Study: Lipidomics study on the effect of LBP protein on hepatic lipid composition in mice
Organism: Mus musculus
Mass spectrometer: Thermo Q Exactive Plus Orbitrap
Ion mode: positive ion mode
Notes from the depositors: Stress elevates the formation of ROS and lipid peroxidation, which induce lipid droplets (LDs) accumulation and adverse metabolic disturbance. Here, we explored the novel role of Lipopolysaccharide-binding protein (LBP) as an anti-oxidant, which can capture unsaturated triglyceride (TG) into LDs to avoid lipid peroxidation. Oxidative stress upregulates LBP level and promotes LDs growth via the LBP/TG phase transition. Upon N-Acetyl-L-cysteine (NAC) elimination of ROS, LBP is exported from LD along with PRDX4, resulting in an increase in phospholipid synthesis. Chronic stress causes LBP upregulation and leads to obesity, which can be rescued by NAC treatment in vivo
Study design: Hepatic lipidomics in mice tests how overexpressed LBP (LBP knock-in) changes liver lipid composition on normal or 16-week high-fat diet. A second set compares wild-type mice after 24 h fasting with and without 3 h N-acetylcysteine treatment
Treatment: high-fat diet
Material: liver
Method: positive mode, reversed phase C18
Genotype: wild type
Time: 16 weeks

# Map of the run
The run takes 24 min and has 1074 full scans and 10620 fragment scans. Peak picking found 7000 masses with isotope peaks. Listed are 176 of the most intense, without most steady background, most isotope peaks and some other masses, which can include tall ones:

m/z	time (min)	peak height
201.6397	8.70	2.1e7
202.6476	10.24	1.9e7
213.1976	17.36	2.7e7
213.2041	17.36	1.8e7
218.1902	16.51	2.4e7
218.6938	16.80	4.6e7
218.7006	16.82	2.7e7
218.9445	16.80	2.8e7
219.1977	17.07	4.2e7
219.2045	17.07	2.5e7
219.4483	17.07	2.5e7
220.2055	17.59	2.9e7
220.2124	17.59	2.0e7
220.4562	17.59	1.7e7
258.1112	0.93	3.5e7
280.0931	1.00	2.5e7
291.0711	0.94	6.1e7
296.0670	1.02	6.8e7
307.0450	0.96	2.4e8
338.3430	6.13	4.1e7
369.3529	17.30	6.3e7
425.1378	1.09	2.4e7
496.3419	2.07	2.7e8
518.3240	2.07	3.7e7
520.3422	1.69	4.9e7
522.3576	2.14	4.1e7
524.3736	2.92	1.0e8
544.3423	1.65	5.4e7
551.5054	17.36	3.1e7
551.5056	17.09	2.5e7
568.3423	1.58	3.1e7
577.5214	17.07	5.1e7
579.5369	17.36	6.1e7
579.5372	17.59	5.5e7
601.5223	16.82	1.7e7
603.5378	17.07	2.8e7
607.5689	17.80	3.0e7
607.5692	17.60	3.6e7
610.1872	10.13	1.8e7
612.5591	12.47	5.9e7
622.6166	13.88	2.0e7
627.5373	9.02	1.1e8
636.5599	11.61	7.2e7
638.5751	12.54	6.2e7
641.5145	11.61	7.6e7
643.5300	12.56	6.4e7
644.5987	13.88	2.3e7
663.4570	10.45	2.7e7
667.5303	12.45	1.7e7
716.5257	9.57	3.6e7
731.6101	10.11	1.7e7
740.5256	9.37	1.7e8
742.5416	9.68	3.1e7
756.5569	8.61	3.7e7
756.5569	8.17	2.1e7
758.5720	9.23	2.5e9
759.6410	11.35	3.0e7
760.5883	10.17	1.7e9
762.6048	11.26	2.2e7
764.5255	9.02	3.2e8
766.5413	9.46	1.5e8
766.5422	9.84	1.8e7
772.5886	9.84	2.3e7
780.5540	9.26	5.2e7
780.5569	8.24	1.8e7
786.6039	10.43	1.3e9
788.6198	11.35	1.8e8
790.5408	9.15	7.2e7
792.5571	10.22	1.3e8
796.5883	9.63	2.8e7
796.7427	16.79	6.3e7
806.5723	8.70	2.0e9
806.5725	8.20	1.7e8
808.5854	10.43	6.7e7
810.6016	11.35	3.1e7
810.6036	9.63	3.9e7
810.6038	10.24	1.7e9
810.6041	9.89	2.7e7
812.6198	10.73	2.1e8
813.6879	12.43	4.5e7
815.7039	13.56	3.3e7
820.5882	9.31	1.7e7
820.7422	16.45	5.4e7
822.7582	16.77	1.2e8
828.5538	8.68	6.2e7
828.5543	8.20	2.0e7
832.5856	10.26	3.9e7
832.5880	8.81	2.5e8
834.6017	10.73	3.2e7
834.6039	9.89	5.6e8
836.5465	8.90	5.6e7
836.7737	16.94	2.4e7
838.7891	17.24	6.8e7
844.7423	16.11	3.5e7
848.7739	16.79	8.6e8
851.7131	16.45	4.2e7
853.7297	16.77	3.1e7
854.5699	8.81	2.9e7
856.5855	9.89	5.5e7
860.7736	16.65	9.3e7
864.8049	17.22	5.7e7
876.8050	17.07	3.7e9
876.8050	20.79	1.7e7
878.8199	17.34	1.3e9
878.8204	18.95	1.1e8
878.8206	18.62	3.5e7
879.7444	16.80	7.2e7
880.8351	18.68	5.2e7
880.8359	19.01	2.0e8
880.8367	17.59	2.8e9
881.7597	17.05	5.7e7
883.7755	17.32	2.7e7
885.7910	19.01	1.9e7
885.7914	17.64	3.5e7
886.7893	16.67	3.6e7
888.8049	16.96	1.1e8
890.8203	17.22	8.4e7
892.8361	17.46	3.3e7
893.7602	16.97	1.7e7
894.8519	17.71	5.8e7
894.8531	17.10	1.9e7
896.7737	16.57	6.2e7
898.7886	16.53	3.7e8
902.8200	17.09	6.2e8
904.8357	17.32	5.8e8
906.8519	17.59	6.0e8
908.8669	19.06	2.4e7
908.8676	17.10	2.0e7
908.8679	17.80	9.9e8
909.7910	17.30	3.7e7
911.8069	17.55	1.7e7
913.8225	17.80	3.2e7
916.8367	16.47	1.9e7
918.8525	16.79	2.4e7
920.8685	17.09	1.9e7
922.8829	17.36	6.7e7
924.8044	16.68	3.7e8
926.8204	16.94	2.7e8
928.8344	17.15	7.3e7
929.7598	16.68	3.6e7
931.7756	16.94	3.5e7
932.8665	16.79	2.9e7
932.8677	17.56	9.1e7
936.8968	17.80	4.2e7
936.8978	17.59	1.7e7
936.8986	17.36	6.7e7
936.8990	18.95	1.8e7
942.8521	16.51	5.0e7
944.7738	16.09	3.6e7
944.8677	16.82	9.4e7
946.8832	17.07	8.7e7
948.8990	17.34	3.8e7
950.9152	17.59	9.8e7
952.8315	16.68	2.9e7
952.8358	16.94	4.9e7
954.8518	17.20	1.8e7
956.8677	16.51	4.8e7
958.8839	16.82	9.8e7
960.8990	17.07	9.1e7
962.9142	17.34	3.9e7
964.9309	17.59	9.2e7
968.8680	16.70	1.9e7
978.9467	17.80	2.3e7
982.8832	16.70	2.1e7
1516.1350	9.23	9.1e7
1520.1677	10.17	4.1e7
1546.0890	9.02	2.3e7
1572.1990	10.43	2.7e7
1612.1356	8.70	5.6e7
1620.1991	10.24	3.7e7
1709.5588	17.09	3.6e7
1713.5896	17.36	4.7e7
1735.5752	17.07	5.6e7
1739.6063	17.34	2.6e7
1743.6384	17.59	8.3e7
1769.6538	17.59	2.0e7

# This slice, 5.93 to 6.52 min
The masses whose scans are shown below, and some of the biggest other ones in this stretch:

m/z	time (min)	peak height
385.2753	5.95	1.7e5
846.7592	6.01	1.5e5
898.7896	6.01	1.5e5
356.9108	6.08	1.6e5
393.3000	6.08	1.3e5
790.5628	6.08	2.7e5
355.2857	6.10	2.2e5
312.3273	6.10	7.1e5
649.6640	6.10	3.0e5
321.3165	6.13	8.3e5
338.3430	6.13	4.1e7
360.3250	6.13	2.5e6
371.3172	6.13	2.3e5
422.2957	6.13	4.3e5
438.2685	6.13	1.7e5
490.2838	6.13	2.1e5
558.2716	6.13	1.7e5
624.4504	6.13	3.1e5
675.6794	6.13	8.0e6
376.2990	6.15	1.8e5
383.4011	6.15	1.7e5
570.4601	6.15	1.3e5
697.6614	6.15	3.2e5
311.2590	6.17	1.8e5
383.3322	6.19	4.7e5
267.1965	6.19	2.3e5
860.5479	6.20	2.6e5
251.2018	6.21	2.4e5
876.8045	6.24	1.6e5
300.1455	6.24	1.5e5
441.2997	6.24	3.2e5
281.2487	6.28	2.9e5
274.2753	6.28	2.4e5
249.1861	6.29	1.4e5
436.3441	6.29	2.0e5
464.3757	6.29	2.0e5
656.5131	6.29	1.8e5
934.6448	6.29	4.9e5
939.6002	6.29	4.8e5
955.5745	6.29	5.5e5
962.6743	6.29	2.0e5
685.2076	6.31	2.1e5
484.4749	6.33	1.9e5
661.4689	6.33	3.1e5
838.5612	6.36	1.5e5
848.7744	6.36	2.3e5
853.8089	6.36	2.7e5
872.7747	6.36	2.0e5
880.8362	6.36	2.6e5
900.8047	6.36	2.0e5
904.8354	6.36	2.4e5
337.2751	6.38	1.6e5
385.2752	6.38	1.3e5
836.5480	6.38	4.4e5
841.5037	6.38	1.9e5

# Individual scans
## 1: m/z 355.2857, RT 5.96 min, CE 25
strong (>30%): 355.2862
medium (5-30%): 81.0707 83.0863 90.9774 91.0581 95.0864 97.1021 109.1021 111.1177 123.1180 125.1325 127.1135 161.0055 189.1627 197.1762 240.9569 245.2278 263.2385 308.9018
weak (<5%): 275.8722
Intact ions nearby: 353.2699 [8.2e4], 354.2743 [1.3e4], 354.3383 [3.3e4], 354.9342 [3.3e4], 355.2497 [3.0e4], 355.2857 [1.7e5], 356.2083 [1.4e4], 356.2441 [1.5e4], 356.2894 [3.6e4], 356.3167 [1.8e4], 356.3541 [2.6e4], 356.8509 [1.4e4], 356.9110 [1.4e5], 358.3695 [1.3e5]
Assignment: Composition C21H39O4+; not identified further.
Fragment ions:
  355.2862 = precursor
  263.2385 = C18H31O+ (C3H8O3 lost)
  245.2278 = C18H29+
  127.1135 = C8H15O+
  125.1325 = C9H17+
  123.1180 = C9H15+
  111.1177 = C8H15+
  109.1021 = C8H13+
  97.1021 = C7H13+
  95.0864 = C7H11+
  83.0863 = C6H11+
  81.0707 = C6H9+

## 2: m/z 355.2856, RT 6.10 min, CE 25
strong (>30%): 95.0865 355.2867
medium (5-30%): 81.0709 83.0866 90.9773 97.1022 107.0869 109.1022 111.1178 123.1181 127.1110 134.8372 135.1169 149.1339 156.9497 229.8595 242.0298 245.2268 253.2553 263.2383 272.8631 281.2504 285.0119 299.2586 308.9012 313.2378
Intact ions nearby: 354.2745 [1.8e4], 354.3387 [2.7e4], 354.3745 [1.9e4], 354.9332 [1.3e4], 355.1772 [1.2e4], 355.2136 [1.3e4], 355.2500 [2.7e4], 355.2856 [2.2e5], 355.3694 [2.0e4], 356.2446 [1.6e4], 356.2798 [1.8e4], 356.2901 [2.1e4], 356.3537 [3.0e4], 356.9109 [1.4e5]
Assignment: Composition C21H39O4+; not identified further.
Fragment ions:
  355.2867 = precursor
  281.2504 = C18H33O2+ (C3H6O2 lost)
  263.2383 = C18H31O+ (C3H8O3 lost)
  253.2553 = C17H33O+ (C4H6O3 lost)
  149.1339 = C11H17+
  123.1181 = C9H15+
  111.1178 = C8H15+
  109.1022 = C8H13+
  107.0869 = C8H11+
  97.1022 = C7H13+
  95.0865 = C7H11+
  83.0866 = C6H11+
  81.0709 = C6H9+

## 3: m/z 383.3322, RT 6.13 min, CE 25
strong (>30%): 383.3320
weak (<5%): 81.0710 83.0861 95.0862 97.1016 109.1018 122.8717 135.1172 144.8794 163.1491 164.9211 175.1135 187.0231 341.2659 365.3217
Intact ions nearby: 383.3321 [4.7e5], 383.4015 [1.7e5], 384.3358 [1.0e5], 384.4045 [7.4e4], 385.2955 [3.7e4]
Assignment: Composition C27H43O+; not identified further.
Fragment ions:
  383.3320 = precursor
  175.1135 = C12H15O+
  163.1491 = C12H19+
  135.1172 = C10H15+
  109.1018 = C8H13+
  97.1016 = C7H13+
  95.0862 = C7H11+
  83.0861 = C6H11+
  81.0710 = C6H9+
Structure candidates for C27H42O [M+H]+, most likely first:
  3,5-cholestadien-7-one, CC(C)CCCC(C)C1CCC2C3C(=O)C=C4C=CCCC4(C)C3CCC12C, p=0.14
  Cholest-4,6-Dien-3-One, CC(C)CCCC(C)C1CCC2C3C=CC4=CC(=O)CCC4(C)C3CCC12C, p=0.12
  CC(C)CCCC(C)C1CCC2C3C(C=O)=C4C=CCCC4(C)C3CCC12C, p=0.06
  something else, p=0.68

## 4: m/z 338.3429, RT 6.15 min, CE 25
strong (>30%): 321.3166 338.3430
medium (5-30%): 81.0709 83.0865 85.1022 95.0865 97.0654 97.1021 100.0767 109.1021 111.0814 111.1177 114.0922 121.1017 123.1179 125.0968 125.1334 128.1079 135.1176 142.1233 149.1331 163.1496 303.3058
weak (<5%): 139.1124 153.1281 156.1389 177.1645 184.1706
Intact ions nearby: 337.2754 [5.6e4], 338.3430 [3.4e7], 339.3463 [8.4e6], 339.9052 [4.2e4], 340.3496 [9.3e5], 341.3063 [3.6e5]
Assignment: Composition C22H44NO+; not identified further.
Fragment ions:
  338.3430 = precursor
  184.1706 = C11H22NO+ (C11H22 lost)
  177.1645 = C13H21+
  163.1496 = C12H19+
  156.1389 = C9H18NO+ (C13H26 lost)
  153.1281 = C10H17O+ (C12H27N lost)
  149.1331 = C11H17+
  142.1233 = C8H16NO+ (C14H28 lost)
  139.1124 = C9H15O+ (C13H29N lost)
  135.1176 = C10H15+
  128.1079 = C7H14NO+
  125.1334 = C9H17+
  125.0968 = C8H13O+
  123.1179 = C9H15+
  121.1017 = C9H13+
  114.0922 = C6H12NO+
  111.1177 = C8H15+
  111.0814 = C7H11O+
  109.1021 = C8H13+
  100.0767 = C5H10NO+
  97.1021 = C7H13+
  97.0654 = C6H9O+
  95.0865 = C7H11+
  85.1022 = C6H13+
  83.0865 = C6H11+
  81.0709 = C6H9+

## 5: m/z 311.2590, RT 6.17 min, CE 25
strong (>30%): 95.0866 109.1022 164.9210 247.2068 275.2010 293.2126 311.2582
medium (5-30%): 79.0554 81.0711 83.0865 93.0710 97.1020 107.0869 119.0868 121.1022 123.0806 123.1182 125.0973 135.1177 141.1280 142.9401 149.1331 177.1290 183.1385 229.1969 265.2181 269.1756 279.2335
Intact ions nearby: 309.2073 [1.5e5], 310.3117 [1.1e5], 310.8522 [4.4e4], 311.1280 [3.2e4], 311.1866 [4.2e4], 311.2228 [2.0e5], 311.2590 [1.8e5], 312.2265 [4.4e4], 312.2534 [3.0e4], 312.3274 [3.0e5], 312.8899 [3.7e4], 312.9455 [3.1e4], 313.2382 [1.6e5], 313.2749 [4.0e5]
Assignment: Composition C19H35O3+; not identified further. This scan alone may not settle the call. The spectrum may be mixed.
Fragment ions:
  311.2582 = precursor
  279.2335 = C18H31O2+ (CH4O lost)
  265.2181 = C17H29O2+ (C2H6O lost)
  247.2068 = C17H27O+
  229.1969 = C17H25+
  183.1385 = C11H19O2+ (C8H16O lost)
  149.1331 = C11H17+ (C8H18O3 lost)
  141.1280 = C9H17O+ (C10H18O2 lost)
  135.1177 = C10H15+ (C9H20O3 lost)
  125.0973 = C8H13O+ (C11H22O2 lost)
  123.1182 = C9H15+ (C10H20O3 lost)
  123.0806 = C8H11O+ (C11H24O2 lost)
  121.1022 = C9H13+ (C10H22O3 lost)
  119.0868 = C9H11+
  109.1022 = C8H13+
  107.0869 = C8H11+
  97.1020 = C7H13+
  95.0866 = C7H11+
  93.0710 = C7H9+
  83.0865 = C6H11+
  81.0711 = C6H9+
  79.0554 = C6H7+

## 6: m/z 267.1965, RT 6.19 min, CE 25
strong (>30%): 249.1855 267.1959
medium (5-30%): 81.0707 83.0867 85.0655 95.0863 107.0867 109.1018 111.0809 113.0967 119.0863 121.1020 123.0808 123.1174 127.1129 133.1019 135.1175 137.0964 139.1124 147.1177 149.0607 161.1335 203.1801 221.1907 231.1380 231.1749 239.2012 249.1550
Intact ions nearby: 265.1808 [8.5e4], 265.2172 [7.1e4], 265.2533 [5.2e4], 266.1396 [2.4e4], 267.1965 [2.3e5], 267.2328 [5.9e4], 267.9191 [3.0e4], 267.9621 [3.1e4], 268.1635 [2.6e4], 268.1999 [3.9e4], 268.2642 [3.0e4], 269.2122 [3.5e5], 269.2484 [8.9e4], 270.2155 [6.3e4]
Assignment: Losses from the precursor: CO to 239.2012, CH2O2 to 221.1907, CH2O2 + H2O to 203.1801. By mass alone: 161.1335 C12H17+, 147.1177 C11H15+, 135.1175 C10H15+, 133.1019 C10H13+, 127.1129 C8H15O+, 123.1174 C9H15+, 121.1020 C9H13+, 119.0863 C9H11+, 113.0967 C7H13O+, 109.1018 C8H13+, 107.0867 C8H11+, 95.0863 C7H11+, 85.0655 C5H9O+, 83.0867 C6H11+, 81.0707 C6H9+.

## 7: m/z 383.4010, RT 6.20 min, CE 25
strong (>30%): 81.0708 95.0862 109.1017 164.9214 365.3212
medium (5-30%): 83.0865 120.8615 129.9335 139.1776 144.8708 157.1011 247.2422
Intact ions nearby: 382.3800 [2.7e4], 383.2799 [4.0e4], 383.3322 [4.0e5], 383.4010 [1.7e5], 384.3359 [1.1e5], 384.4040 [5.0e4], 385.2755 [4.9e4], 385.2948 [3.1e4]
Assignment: By mass alone: 109.1017 C8H13+, 95.0862 C7H11+, 83.0865 C6H11+, 81.0708 C6H9+. The spectrum may be mixed.

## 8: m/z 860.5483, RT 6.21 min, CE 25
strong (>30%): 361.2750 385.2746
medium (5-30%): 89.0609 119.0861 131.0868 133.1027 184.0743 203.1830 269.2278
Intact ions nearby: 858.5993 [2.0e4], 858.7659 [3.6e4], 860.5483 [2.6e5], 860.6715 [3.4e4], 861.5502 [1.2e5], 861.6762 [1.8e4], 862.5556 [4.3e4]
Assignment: Tentative composition C48H79NO10P+.
Fragment ions:
  385.2746 = C18H42O6P+
  269.2278 = C20H29+
  184.0743 = C5H15NO4P+
  133.1027 = C10H13+
  131.0868 = C10H11+
  119.0861 = C9H11+

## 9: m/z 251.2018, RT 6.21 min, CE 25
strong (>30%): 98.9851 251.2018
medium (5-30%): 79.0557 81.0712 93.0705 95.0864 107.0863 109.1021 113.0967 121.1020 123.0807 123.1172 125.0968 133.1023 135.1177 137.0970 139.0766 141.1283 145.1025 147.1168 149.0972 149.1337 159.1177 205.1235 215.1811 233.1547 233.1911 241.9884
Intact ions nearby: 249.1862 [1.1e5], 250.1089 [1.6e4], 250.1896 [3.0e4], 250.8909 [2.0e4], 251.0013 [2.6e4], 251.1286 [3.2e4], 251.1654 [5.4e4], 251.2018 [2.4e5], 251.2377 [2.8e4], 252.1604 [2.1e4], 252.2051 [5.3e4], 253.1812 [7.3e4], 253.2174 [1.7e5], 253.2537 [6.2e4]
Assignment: Composition C16H27O2+; not identified further.
Fragment ions:
  251.2018 = precursor
  233.1911 = C16H25O+ (H2O lost)
  215.1811 = C16H23+ (2 H2O lost)
  149.1337 = C11H17+ (C5H10O2 lost)
  149.0972 = C10H13O+ (C6H14O lost)
  141.1283 = C9H17O+ (C7H10O lost)
  139.0766 = C8H11O2+ (C8H16 lost)
  137.0970 = C9H13O+ (C7H14O lost)
  135.1177 = C10H15+ (C6H12O2 lost)
  133.1023 = C10H13+ (C6H14O2 lost)
  125.0968 = C8H13O+ (C8H14O lost)
  123.1172 = C9H15+ (C7H12O2 lost)
  123.0807 = C8H11O+ (C8H16O lost)
  121.1020 = C9H13+ (C7H14O2 lost)
  113.0967 = C7H13O+ (C9H14O lost)
  109.1021 = C8H13+ (C8H14O2 lost)
  107.0863 = C8H11+ (C8H16O2 lost)
  95.0864 = C7H11+ (C9H16O2 lost)
  93.0705 = C7H9+ (C9H18O2 lost)
  81.0712 = C6H9+ (C10H18O2 lost)
  79.0557 = C6H7+ (C10H20O2 lost)

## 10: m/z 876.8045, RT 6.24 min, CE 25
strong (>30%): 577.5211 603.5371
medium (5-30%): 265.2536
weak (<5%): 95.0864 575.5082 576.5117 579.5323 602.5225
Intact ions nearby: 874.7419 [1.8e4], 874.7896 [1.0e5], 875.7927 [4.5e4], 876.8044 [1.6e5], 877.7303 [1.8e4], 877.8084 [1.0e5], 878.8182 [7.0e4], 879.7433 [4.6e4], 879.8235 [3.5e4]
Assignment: triacylglycerol; TG 52:2; C55H102O6; [M+NH4]+.

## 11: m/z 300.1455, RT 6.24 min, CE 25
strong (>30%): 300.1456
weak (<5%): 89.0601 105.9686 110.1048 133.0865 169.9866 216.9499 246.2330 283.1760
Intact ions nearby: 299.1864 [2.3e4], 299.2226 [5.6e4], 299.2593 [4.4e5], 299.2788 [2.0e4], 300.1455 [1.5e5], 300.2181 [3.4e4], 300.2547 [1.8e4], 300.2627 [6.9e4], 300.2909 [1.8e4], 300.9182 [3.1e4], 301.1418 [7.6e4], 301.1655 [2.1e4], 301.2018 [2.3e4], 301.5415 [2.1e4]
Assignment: Tentative composition C14H22NO6+. This spectrum alone may not be enough to confirm it. The spectrum may be mixed.

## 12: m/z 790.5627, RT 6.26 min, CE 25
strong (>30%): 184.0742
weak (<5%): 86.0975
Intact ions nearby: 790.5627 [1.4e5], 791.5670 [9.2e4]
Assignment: C42H81NO10P+; most likely C42H80NO10P as [M+H]+. No structure assigned.
Fragment ions:
  184.0742 = C5H15NO4P+

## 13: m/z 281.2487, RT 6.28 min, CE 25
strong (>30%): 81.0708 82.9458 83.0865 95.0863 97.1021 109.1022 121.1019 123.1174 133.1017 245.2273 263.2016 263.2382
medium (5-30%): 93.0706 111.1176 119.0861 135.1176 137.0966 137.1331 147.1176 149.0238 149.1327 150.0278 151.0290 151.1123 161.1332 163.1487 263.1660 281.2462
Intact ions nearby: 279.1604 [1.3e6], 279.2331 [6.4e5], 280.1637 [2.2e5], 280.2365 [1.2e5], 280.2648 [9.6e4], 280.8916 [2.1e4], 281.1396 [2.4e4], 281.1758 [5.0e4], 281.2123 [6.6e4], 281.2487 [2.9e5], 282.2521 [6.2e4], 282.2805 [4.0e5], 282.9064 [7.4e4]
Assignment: Composition C18H33O2+; not identified further.
Fragment ions:
  263.2382 = C18H31O+ (H2O lost)
  163.1487 = C12H19+ (C6H14O2 lost)
  151.1123 = C10H15O+ (C8H18O lost)
  147.1176 = C11H15+
  137.1331 = C10H17+ (C8H16O2 lost)
  137.0966 = C9H13O+ (C9H20O lost)
  135.1176 = C10H15+ (C8H18O2 lost)
  133.1017 = C10H13+
  123.1174 = C9H15+ (C9H18O2 lost)
  121.1019 = C9H13+ (C9H20O2 lost)
  119.0861 = C9H11+
  111.1176 = C8H15+ (C10H18O2 lost)
  109.1022 = C8H13+ (C10H20O2 lost)
  97.1021 = C7H13+ (C11H20O2 lost)
  95.0863 = C7H11+ (C11H22O2 lost)
  93.0706 = C7H9+ (C11H24O2 lost)
  83.0865 = C6H11+ (C12H22O2 lost)
  81.0708 = C6H9+

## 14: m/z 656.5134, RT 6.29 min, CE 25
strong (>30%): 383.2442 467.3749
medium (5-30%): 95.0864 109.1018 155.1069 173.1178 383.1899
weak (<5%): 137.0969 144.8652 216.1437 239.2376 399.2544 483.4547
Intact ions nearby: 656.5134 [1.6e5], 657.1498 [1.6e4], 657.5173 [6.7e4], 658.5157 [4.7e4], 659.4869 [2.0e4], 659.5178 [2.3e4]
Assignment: Composition C37H70NO8+; not identified further.

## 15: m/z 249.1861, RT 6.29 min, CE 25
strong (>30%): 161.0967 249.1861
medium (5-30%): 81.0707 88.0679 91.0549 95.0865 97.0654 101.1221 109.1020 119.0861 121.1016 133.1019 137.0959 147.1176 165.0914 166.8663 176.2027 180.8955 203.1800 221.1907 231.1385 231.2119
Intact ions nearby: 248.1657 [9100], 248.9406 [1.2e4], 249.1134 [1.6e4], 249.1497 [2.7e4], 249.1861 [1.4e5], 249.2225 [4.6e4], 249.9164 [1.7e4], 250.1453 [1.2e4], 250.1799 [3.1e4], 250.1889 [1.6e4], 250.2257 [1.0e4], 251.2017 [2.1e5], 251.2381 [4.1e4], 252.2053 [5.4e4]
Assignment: Composition C16H25O2+; not identified further.
Fragment ions:
  249.1861 = precursor
  161.0967 = C11H13O+ (C5H12O lost)
  147.1176 = C11H15+ (C5H10O2 lost)
  133.1019 = C10H13+ (C6H12O2 lost)
  121.1016 = C9H13+ (C7H12O2 lost)
  119.0861 = C9H11+ (C7H14O2 lost)
  109.1020 = C8H13+ (C8H12O2 lost)
  97.0654 = C6H9O+ (C10H16O lost)
  95.0865 = C7H11+ (C9H14O2 lost)
  91.0549 = C7H7+ (C9H18O2 lost)
  81.0707 = C6H9+ (C10H16O2 lost)

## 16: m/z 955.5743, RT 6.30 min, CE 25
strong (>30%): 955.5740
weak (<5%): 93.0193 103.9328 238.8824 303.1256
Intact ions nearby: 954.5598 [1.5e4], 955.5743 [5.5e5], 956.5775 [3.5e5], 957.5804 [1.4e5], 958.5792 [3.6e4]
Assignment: Tentative composition C56H84KO10+. Another ion of the same compound would help confirm this.

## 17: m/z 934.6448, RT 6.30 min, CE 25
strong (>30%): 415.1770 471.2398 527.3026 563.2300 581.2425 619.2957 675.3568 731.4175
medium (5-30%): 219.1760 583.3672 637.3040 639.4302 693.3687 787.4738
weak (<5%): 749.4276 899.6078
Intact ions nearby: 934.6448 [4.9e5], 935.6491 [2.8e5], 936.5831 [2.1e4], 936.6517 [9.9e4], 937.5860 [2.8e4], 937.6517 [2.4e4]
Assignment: Appears at about the same time as scan 16, and together they fit one molecule, C56H84O10, as [M+K]+ there and [M+NH4]+ here. So this ion is probably C56H88NO10+.

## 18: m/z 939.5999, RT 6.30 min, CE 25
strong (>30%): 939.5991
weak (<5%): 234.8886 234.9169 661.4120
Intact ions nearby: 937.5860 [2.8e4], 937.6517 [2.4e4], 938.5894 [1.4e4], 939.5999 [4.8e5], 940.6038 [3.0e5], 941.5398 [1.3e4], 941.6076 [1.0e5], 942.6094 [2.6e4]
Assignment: Appears at about the same time as scan 16, and together they fit one molecule, C56H84O10, as [M+K]+ there and [M+Na]+ here. So this ion is probably C56H84NaO10+.

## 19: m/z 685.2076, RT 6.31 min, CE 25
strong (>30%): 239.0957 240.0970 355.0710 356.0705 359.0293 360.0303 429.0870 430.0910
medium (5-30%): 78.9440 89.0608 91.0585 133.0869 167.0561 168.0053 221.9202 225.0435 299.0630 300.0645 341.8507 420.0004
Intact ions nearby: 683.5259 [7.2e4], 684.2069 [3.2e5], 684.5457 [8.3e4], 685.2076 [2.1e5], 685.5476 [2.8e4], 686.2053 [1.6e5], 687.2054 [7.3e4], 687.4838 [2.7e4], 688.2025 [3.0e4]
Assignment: Reads as siloxane background ion.

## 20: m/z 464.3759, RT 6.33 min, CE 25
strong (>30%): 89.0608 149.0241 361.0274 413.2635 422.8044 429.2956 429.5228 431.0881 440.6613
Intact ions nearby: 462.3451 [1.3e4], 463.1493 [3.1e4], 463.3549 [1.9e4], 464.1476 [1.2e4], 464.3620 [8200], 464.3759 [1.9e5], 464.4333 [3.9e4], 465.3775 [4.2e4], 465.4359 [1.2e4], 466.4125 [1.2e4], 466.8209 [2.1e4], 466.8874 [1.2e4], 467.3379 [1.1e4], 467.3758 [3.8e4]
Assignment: Tentative composition C28H50NO4+. Some main peaks are unassigned, so the spectrum may be mixed.

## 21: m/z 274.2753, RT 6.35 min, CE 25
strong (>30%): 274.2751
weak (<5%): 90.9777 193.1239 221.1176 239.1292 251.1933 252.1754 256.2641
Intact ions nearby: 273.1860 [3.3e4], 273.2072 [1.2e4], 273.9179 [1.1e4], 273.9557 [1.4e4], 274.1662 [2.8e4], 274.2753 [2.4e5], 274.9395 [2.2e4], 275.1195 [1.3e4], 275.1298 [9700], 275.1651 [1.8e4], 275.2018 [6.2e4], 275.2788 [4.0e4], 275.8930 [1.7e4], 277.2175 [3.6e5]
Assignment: Composition C16H36NO2+; not identified further.

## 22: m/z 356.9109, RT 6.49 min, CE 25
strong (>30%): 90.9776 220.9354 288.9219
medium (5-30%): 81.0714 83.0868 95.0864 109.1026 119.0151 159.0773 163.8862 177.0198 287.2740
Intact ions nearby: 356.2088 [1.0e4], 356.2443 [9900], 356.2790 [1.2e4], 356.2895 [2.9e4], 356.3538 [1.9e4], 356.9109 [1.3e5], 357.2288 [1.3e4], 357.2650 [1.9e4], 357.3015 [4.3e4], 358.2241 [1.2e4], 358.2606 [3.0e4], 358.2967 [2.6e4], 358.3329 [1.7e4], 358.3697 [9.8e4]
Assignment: By mass alone: 109.1026 C8H13+, 95.0864 C7H11+, 83.0868 C6H11+.

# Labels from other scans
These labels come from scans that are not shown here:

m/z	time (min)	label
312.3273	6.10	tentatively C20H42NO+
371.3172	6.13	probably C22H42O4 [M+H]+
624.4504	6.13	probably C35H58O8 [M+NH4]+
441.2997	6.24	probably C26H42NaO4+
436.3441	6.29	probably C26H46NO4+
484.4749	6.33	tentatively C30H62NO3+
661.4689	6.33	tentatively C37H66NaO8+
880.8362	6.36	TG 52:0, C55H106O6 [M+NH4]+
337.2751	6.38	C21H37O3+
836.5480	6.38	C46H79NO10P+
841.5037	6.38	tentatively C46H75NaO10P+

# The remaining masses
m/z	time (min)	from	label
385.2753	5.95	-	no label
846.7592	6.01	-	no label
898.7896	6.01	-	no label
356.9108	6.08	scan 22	no label
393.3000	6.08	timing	probably [M+Na]+ of the molecule that gives 371.3172 (C22H42O4)
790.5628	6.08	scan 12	probably C42H80NO10P [M+H]+
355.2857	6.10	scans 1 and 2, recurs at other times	C21H39O4+ (perhaps background, or a peak's tail)
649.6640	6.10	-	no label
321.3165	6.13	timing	probably [M+H-NH3]+ of the molecule that gives 338.3430 (C22H43NO)
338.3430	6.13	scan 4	C22H44NO+, which with 360.3250, 376.2990, 675.6794, 697.6614 and 321.3165 fits [M+H]+ of C22H43NO
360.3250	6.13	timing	probably [M+Na]+ of the molecule that gives 338.3430 (C22H43NO)
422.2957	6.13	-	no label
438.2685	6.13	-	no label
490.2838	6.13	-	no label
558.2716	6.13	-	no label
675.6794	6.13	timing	probably [2M+H]+ of the molecule that gives 338.3430 (C22H43NO)
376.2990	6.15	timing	probably [M+K]+ of the molecule that gives 338.3430 (C22H43NO)
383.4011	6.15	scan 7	no label
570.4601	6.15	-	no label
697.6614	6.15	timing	probably [2M+Na]+ of the molecule that gives 338.3430 (C22H43NO)
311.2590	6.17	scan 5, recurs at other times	probably C19H35O3+ (the spectrum may be mixed) (perhaps background, or a peak's tail)
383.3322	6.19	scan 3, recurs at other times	C27H43O+ (perhaps background, or a peak's tail)
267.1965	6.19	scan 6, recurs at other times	no label (perhaps background, or a peak's tail)
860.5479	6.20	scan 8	tentatively C48H79NO10P+
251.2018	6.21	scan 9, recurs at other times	C16H27O2+ (perhaps background, or a peak's tail)
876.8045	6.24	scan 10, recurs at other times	TG 52:2, C55H102O6 [M+NH4]+ (perhaps background, or a peak's tail)
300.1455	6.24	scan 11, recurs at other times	tentatively C14H22NO6+ (the spectrum may be mixed) (perhaps background, or a peak's tail)
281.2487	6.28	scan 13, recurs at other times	C18H33O2+ (perhaps background, or a peak's tail)
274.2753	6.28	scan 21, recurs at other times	probably C16H36NO2+ (perhaps background, or a peak's tail)
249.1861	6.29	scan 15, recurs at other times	C16H25O2+ (perhaps background, or a peak's tail)
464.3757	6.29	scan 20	tentatively C28H50NO4+ (the spectrum may be mixed)
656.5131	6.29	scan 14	probably C37H70NO8+
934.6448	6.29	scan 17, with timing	probably [M+NH4]+ of the molecule that gives 955.5745 (tentatively C56H84O10)
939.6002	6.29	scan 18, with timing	probably [M+Na]+ of the molecule that gives 955.5745 (tentatively C56H84O10)
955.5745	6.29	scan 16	tentatively C56H84KO10+, which with 939.6002 and 934.6448 fits [M+K]+ of C56H84O10
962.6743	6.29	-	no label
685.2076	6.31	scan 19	probably a siloxane background ion
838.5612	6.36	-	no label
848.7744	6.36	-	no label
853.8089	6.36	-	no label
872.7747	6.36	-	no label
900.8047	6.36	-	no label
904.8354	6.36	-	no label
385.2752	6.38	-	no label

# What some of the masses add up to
- At 6.13 min, 2 masses probably come from one molecule, C22H42O4: 371.3172 [M+H]+ and 393.3000 [M+Na]+.
- At 6.13 min, 6 masses probably come from one molecule, C22H43NO: 338.3430 [M+H]+, 360.3250 [M+Na]+, 376.2990 [M+K]+, 675.6794 [2M+H]+, 697.6614 [2M+Na]+ and 321.3165 [M+H-NH3]+.
- At 6.29 min, 3 masses probably come from one molecule, C56H84O10: 955.5745 [M+K]+, 939.6002 [M+Na]+ and 934.6448 [M+NH4]+.